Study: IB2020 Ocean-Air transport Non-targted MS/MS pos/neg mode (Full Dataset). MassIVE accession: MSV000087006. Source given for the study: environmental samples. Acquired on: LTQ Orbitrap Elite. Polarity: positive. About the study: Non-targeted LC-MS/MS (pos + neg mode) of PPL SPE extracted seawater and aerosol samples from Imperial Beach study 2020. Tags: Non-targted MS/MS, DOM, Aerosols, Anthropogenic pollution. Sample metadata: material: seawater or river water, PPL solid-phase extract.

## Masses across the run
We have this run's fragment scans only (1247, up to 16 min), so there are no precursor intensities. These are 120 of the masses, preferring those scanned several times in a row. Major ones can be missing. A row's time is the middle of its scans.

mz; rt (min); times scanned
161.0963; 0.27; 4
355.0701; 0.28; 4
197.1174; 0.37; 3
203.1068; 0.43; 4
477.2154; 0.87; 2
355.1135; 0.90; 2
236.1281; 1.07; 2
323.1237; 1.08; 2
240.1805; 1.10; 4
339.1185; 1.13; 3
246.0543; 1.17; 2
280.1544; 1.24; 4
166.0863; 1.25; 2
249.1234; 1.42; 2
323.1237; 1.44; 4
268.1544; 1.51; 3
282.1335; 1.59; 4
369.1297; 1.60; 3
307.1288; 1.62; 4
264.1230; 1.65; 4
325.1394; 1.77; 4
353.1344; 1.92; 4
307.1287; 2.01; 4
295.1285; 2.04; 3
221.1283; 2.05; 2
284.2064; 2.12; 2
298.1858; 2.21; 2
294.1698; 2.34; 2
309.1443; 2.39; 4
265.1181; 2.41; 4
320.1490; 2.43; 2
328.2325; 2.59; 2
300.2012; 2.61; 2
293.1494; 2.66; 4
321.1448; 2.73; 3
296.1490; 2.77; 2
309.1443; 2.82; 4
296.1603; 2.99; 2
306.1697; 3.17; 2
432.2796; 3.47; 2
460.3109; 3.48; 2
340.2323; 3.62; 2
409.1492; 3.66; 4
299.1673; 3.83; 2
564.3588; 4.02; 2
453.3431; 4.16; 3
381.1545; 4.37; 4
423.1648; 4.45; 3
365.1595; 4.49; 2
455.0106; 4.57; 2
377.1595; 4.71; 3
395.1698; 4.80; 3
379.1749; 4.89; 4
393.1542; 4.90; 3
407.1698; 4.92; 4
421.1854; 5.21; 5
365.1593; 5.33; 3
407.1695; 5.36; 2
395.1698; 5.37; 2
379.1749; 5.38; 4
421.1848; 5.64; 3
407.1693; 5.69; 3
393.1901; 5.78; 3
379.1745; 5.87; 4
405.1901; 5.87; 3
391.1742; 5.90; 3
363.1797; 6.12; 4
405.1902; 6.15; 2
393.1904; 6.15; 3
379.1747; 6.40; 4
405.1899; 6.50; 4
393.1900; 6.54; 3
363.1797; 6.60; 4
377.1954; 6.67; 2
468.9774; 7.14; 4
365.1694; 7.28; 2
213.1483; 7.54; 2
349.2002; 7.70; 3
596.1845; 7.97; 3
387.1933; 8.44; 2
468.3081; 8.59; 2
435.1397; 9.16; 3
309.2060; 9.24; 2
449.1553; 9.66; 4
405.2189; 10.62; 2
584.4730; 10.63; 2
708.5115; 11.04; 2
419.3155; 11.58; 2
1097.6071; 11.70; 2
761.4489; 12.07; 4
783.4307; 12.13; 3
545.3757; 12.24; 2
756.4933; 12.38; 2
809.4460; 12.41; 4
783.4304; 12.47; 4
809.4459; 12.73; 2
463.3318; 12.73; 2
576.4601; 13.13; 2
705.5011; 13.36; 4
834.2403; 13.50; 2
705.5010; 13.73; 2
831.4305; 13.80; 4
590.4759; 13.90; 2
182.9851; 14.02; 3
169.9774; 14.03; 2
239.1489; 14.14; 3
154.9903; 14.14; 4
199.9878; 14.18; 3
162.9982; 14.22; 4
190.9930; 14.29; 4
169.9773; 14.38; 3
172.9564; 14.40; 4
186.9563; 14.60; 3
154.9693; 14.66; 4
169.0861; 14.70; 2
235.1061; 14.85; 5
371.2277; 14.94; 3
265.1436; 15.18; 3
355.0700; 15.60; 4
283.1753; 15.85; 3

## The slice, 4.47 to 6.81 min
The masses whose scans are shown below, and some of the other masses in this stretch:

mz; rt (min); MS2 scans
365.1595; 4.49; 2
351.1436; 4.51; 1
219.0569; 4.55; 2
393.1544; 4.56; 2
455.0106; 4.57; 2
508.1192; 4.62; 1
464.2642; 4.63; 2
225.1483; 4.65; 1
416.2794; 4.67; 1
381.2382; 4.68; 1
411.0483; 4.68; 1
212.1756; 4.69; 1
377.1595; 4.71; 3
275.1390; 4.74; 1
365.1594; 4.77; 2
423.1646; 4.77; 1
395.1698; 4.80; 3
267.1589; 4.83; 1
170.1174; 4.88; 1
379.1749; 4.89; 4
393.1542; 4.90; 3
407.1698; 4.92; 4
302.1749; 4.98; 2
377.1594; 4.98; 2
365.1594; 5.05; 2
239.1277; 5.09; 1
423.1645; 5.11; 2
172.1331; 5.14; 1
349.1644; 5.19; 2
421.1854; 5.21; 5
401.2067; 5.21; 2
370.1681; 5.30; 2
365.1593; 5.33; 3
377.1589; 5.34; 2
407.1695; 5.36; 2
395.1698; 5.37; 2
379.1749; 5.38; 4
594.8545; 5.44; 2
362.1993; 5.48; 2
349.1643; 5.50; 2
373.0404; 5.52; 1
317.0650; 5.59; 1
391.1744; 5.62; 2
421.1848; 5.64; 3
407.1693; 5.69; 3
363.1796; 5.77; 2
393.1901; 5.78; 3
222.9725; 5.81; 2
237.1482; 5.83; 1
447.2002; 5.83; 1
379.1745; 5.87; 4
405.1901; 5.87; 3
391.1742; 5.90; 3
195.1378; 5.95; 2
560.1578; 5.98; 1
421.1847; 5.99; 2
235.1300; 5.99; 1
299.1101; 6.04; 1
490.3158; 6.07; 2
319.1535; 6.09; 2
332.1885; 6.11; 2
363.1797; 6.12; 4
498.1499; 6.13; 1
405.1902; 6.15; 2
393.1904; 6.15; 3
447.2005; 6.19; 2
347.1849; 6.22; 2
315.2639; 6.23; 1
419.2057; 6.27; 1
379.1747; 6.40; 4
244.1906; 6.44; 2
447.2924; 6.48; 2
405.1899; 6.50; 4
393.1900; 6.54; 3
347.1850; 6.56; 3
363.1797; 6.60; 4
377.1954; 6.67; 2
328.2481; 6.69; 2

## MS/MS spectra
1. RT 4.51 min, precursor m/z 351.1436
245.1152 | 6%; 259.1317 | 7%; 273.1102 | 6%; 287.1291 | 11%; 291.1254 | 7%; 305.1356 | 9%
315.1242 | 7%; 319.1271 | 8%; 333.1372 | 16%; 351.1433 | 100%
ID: Likely formula C18H22O7 ([M+H]+, ion C18H23O7+).

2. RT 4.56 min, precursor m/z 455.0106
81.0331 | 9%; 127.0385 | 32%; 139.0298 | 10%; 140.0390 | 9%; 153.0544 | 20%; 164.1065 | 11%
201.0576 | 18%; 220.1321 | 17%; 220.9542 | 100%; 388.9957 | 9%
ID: Small ions: 164.1065 C10H14NO+, 153.0544 C8H9O3+, 127.0385 C6H7O3+, 81.0331 C5H5O+. Formula: undetermined. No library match.

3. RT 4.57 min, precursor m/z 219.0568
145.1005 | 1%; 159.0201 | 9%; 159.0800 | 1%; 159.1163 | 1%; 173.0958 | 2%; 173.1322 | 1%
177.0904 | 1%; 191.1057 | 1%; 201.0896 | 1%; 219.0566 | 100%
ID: Ion formula probably C12H12O2P+.

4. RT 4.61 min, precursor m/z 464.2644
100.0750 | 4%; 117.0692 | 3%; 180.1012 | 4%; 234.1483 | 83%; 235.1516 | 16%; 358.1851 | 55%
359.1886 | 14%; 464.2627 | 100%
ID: Ion formula probably C25H38NO7+.
Peak assignments: 464.2627 C25H38NO7+ precursor; 358.1851 C17H28NO7+; 234.1483 C14H20NO2+; 180.1012 C10H14NO2+; 100.0750 C5H10NO+

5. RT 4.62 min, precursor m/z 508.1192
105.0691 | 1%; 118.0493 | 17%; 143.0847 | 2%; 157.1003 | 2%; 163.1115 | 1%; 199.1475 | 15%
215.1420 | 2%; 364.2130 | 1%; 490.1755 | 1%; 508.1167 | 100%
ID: Small ions: 163.1115 C11H15O+, 157.1003 C12H13+, 143.0847 C11H11+, 118.0493 C4H8NO3+, 105.0691 C8H9+. Formula: undetermined. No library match.

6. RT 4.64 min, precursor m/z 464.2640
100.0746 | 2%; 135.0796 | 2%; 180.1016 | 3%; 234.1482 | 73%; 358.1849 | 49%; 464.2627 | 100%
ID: Ion formula probably C25H38NO7+.
Peak assignments: 464.2627 C25H38NO7+ precursor; 358.1849 C17H28NO7+; 234.1482 C14H20NO2+; 180.1016 C10H14NO2+

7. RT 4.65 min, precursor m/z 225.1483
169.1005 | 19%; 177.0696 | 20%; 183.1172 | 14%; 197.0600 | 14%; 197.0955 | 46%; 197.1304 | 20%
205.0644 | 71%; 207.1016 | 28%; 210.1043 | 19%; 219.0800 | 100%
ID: The ion is C13H21O3+. This scan alone may not settle the call.

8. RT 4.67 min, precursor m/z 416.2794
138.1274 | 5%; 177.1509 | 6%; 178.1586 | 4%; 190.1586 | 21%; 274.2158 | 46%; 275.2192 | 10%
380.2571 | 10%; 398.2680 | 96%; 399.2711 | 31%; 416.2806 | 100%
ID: Precursor loses H2O to 398.2680, 2 H2O to 380.2571. Small ions: 138.1274 C9H16N+. Formula: undetermined. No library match.

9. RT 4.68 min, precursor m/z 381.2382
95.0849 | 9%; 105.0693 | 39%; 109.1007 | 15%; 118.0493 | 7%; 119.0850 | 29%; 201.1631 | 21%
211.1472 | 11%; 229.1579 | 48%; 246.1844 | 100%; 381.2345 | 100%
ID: Best formula C20H32N2O5 as [M+H]+; not identified further.
Peak assignments: 381.2345 C20H33N2O5+ precursor; 246.1844 C16H24NO+; 229.1579 C16H21O+; 201.1631 C15H21+; 119.0850 C9H11+; 118.0493 C4H8NO3+; 109.1007 C8H13+; 105.0693 C8H9+; 95.0849 C7H11+

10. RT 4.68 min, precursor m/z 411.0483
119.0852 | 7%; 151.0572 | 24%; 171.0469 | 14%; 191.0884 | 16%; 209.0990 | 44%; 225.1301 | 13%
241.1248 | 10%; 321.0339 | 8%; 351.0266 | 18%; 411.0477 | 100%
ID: Precursor loses C2H4O2 to 351.0266. Small ions: 119.0852 C9H11+. Formula: undetermined. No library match.

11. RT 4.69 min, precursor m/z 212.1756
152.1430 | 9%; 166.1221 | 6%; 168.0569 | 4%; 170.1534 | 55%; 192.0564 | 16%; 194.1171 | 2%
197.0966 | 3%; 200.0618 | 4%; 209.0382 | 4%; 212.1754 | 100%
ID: Ion formula probably C11H22N3O+.
Peak assignments: 212.1754 C11H22N3O+ precursor; 170.1534 C10H20NO+; 166.1221 C10H16NO+; 152.1430 C10H18N+

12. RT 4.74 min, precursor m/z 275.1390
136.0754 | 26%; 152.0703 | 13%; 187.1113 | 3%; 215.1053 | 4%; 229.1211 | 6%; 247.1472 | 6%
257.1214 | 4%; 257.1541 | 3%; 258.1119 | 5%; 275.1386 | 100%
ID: Ion formula probably C15H19N2O3+.
Peak assignments: 275.1386 C15H19N2O3+ precursor; 258.1119 C15H16NO3+; 215.1053 C14H15O2+; 187.1113 C13H15O+; 152.0703 C8H10NO2+; 136.0754 C8H10NO+

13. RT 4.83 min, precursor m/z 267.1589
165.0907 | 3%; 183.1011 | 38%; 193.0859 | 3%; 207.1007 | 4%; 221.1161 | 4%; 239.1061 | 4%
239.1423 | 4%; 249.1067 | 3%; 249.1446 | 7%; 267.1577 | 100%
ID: Likely formula C15H22O4 ([M+H]+, ion C15H23O4+).
Peak assignments: 267.1577 C15H23O4+ precursor; 221.1161 C13H17O3+; 207.1007 C12H15O3+; 193.0859 C11H13O3+; 183.1011 C10H15O3+; 165.0907 C10H13O2+

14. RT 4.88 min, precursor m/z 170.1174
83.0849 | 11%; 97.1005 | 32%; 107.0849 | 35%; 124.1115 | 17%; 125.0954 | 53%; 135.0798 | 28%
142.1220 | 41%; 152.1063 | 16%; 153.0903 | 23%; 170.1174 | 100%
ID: The ion is C9H16NO2+.
Peak assignments: 170.1174 C9H16NO2+ precursor; 153.0903 C9H13O2+; 152.1063 C9H14NO+; 142.1220 C8H16NO+; 135.0798 C9H11O+; 125.0954 C8H13O+; 124.1115 C8H14N+; 107.0849 C8H11+; 97.1005 C7H13+; 83.0849 C6H11+

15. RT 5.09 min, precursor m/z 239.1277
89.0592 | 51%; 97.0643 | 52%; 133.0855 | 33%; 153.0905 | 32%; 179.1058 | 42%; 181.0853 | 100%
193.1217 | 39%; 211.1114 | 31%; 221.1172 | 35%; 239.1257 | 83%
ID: The ion is C13H19O4+.
Peak assignments: 239.1257 C13H19O4+ precursor; 221.1172 C13H17O3+; 193.1217 C12H17O2+; 181.0853 C10H13O3+; 179.1058 C11H15O2+; 153.0905 C9H13O2+; 133.0855 C6H13O3+; 97.0643 C6H9O+; 89.0592 C4H9O2+

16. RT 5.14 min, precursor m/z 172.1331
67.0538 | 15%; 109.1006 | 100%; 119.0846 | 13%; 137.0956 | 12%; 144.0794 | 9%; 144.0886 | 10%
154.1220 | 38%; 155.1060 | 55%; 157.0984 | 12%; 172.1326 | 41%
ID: The ion is C9H18NO2+. Class: Lactones.
Peak assignments: 172.1326 C9H18NO2+ precursor; 155.1060 C9H15O2+; 154.1220 C9H16NO+; 137.0956 C9H13O+; 119.0846 C9H11+; 109.1006 C8H13+; 67.0538 C5H7+

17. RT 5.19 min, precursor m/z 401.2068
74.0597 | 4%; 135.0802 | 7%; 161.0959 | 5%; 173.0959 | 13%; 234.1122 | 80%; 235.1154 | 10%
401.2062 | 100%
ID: Likely formula C22H28N2O5 ([M+H]+, ion C22H29N2O5+).
Candidates for C22H28N2O5 [M+H]+, with the chance of each: 0.20 CC(Cc1ccc(OCC2CNC(=O)O2)cc1)NCC(O)COc1ccccc1 (in silico); 0.80 not listed
Peak assignments: 401.2062 C22H29N2O5+ precursor; 234.1122 C13H16NO3+; 173.0959 C12H13O+; 161.0959 C11H13O+; 135.0802 C9H11O+; 74.0597 C3H8NO+

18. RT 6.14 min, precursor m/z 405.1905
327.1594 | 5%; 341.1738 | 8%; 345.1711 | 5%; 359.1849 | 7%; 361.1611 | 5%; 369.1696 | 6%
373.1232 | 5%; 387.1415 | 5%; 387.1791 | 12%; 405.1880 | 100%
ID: Likely formula C22H28O7 ([M+H]+, ion C22H29O7+). Class: Prenol lipids.
Peak assignments: 405.1880 C22H29O7+ precursor; 387.1791 C22H27O6+; 359.1849 C21H27O5+; 341.1738 C21H25O4+

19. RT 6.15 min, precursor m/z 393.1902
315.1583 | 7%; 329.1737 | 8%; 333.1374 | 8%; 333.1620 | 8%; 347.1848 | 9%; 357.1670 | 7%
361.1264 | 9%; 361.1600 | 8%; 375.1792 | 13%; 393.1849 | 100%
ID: Precursor loses H2O to 375.1792, 2 H2O to 357.1670, CH2O2 + H2O to 329.1737. Formula: undetermined. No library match.

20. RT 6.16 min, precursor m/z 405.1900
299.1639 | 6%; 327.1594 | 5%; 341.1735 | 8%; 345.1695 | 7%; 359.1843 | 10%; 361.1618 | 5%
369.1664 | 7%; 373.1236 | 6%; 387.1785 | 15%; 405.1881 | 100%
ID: Likely formula C22H28O7 ([M+H]+, ion C22H29O7+).
Peak assignments: 405.1881 C22H29O7+ precursor; 387.1785 C22H27O6+; 361.1618 C20H25O6+; 359.1843 C21H27O5+; 341.1735 C21H25O4+; 299.1639 C19H23O3+

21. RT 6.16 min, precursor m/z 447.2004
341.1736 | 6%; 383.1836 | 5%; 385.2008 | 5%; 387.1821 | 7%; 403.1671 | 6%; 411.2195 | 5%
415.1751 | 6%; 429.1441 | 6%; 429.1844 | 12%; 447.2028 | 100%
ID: Precursor loses CH2O2 + H2O to 383.1836. Formula: undetermined. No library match.

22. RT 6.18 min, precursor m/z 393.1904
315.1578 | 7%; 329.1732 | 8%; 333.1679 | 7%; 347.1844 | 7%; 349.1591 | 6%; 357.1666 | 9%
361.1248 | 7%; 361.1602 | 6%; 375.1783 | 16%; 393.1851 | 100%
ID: Precursor loses H2O to 375.1783, CH2O2 to 347.1844, C2H4O2 to 333.1679, CH2O2 + H2O to 329.1732. Formula: undetermined. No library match.

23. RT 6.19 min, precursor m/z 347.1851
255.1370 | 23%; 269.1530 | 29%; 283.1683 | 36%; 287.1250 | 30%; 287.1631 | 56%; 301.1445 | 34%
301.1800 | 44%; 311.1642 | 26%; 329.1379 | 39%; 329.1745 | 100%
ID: Precursor loses C2H4O2 to 287.1631, CH2O2 + H2O to 283.1683. Formula: undetermined. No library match.

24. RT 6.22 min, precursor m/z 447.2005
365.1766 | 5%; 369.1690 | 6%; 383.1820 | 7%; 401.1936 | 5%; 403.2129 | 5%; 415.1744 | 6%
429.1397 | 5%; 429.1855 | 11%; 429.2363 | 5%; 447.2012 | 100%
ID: Ion formula probably C24H31O8+.

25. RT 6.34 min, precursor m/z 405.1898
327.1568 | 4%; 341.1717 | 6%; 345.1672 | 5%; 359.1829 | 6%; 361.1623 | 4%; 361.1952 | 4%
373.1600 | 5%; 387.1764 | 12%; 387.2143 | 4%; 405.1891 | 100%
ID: Likely formula C22H28O7 ([M+H]+, ion C22H29O7+).

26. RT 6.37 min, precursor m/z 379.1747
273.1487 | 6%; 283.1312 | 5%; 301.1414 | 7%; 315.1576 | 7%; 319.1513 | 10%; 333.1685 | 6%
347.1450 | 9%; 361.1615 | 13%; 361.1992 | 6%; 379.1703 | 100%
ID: Precursor loses CH2O2 to 333.1685, C2H4O2 to 319.1513, CH2O2 + H2O to 315.1576. Formula: undetermined. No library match.

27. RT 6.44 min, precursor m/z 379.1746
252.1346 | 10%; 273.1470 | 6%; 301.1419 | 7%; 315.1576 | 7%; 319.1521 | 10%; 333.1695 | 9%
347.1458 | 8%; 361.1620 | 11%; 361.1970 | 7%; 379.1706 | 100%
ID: Precursor loses H2O to 361.1620, C2H4O2 to 319.1521, CH2O2 + H2O to 315.1576. Formula: undetermined. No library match.

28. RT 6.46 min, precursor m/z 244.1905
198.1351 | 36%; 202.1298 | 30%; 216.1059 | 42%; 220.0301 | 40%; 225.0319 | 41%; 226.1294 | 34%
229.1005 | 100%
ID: The ion is C13H26NO3+. This scan alone may not settle the call.

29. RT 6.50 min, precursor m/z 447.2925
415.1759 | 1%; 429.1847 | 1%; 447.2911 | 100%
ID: Ion formula probably C21H44NaO8+. Another ion of the same compound would help confirm this.

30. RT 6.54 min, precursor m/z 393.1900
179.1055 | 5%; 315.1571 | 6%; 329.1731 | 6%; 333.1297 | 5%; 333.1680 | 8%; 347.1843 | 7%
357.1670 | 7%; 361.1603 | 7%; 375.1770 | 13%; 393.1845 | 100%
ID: Precursor loses H2O to 375.1770, 2 H2O to 357.1670, CH2O2 to 347.1843, C2H4O2 to 333.1680. Formula: undetermined. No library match.

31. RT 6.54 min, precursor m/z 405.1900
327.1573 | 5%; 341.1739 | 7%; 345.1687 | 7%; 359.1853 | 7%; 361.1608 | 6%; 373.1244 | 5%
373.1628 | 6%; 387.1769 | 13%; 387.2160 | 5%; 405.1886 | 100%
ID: Likely formula C22H28O7 ([M+H]+, ion C22H29O7+).
Peak assignments: 405.1886 C22H29O7+ precursor; 373.1628 C21H25O6+; 345.1687 C20H25O5+; 341.1739 C21H25O4+; 327.1573 C20H23O4+

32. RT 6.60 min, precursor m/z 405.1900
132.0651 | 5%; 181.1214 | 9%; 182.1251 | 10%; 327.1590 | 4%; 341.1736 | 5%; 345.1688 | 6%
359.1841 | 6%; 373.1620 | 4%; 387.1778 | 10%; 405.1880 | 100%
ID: Likely formula C22H28O7 ([M+H]+, ion C22H29O7+). Class: Prenol lipids.
Peak assignments: 405.1880 C22H29O7+ precursor; 387.1778 C22H27O6+; 373.1620 C21H25O6+; 359.1841 C21H27O5+; 345.1688 C20H25O5+; 341.1736 C21H25O4+; 181.1214 C11H17O2+

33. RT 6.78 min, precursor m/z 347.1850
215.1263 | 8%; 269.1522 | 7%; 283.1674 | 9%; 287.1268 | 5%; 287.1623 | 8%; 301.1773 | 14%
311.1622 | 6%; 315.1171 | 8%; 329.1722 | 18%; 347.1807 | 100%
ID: Precursor loses H2O to 329.1722, CH2O2 to 301.1773, C2H4O2 to 287.1623, CH2O2 + H2O to 283.1674. Formula: undetermined. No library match.

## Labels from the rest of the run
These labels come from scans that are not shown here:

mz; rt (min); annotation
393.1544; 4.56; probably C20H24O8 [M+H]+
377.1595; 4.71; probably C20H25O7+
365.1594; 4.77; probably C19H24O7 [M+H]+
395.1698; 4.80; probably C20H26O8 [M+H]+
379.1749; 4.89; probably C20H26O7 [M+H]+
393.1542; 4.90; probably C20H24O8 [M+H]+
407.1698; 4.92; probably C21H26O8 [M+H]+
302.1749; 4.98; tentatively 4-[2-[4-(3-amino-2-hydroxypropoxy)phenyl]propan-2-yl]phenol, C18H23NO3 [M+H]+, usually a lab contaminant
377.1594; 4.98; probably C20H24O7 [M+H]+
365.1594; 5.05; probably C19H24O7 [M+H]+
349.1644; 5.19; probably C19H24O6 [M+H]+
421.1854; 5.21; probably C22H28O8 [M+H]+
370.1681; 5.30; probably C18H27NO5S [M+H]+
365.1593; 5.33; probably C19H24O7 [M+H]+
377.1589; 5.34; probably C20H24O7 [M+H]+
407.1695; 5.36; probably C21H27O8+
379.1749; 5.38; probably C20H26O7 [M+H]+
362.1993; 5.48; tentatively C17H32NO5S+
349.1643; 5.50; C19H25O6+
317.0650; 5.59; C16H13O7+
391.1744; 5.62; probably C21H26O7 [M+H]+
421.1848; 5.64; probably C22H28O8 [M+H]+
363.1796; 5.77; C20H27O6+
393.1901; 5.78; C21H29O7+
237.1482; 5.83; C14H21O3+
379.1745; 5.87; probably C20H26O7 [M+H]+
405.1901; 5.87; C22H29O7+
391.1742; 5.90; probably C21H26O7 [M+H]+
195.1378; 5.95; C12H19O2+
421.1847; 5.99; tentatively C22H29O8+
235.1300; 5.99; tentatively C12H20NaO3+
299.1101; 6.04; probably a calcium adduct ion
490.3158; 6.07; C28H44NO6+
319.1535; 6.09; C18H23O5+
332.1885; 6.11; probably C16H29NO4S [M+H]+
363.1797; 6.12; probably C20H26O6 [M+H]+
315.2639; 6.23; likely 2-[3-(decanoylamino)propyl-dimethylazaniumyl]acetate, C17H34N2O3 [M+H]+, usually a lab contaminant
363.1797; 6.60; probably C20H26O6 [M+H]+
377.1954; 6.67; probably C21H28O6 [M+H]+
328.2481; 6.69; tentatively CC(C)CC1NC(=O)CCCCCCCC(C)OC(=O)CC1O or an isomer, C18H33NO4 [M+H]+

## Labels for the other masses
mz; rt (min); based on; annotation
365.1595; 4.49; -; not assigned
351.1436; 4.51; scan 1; probably C18H22O7 [M+H]+
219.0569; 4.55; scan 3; tentatively C12H12O2P+
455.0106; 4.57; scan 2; not assigned
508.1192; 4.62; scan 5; not assigned
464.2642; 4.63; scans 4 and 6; tentatively C25H38NO7+
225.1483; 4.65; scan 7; probably C13H21O3+
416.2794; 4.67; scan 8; not assigned
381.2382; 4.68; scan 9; probably C20H32N2O5 [M+H]+
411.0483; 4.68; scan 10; not assigned
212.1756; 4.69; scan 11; tentatively C11H22N3O+
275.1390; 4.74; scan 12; tentatively C15H19N2O3+
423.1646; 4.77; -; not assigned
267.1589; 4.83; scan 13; probably C15H22O4 [M+H]+
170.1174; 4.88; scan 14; C9H16NO2+
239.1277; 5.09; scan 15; C13H19O4+
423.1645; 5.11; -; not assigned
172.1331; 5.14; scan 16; C9H18NO2+
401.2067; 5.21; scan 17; probably C22H28N2O5 [M+H]+
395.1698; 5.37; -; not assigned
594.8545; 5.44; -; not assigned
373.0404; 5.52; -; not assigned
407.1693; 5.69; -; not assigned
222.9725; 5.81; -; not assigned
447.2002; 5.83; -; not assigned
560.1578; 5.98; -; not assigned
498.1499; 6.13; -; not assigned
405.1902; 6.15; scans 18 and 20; probably C22H28O7 [M+H]+
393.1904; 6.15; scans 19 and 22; not assigned
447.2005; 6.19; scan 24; tentatively C24H31O8+
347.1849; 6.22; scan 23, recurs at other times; not assigned (perhaps background, or a peak's tail)
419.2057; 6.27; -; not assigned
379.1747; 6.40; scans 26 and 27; not assigned
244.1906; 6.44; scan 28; probably C13H26NO3+
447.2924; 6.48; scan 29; tentatively C21H44NaO8+
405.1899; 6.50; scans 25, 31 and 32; probably C22H28O7 [M+H]+
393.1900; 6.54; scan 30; not assigned
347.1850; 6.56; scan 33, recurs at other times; not assigned (perhaps background, or a peak's tail)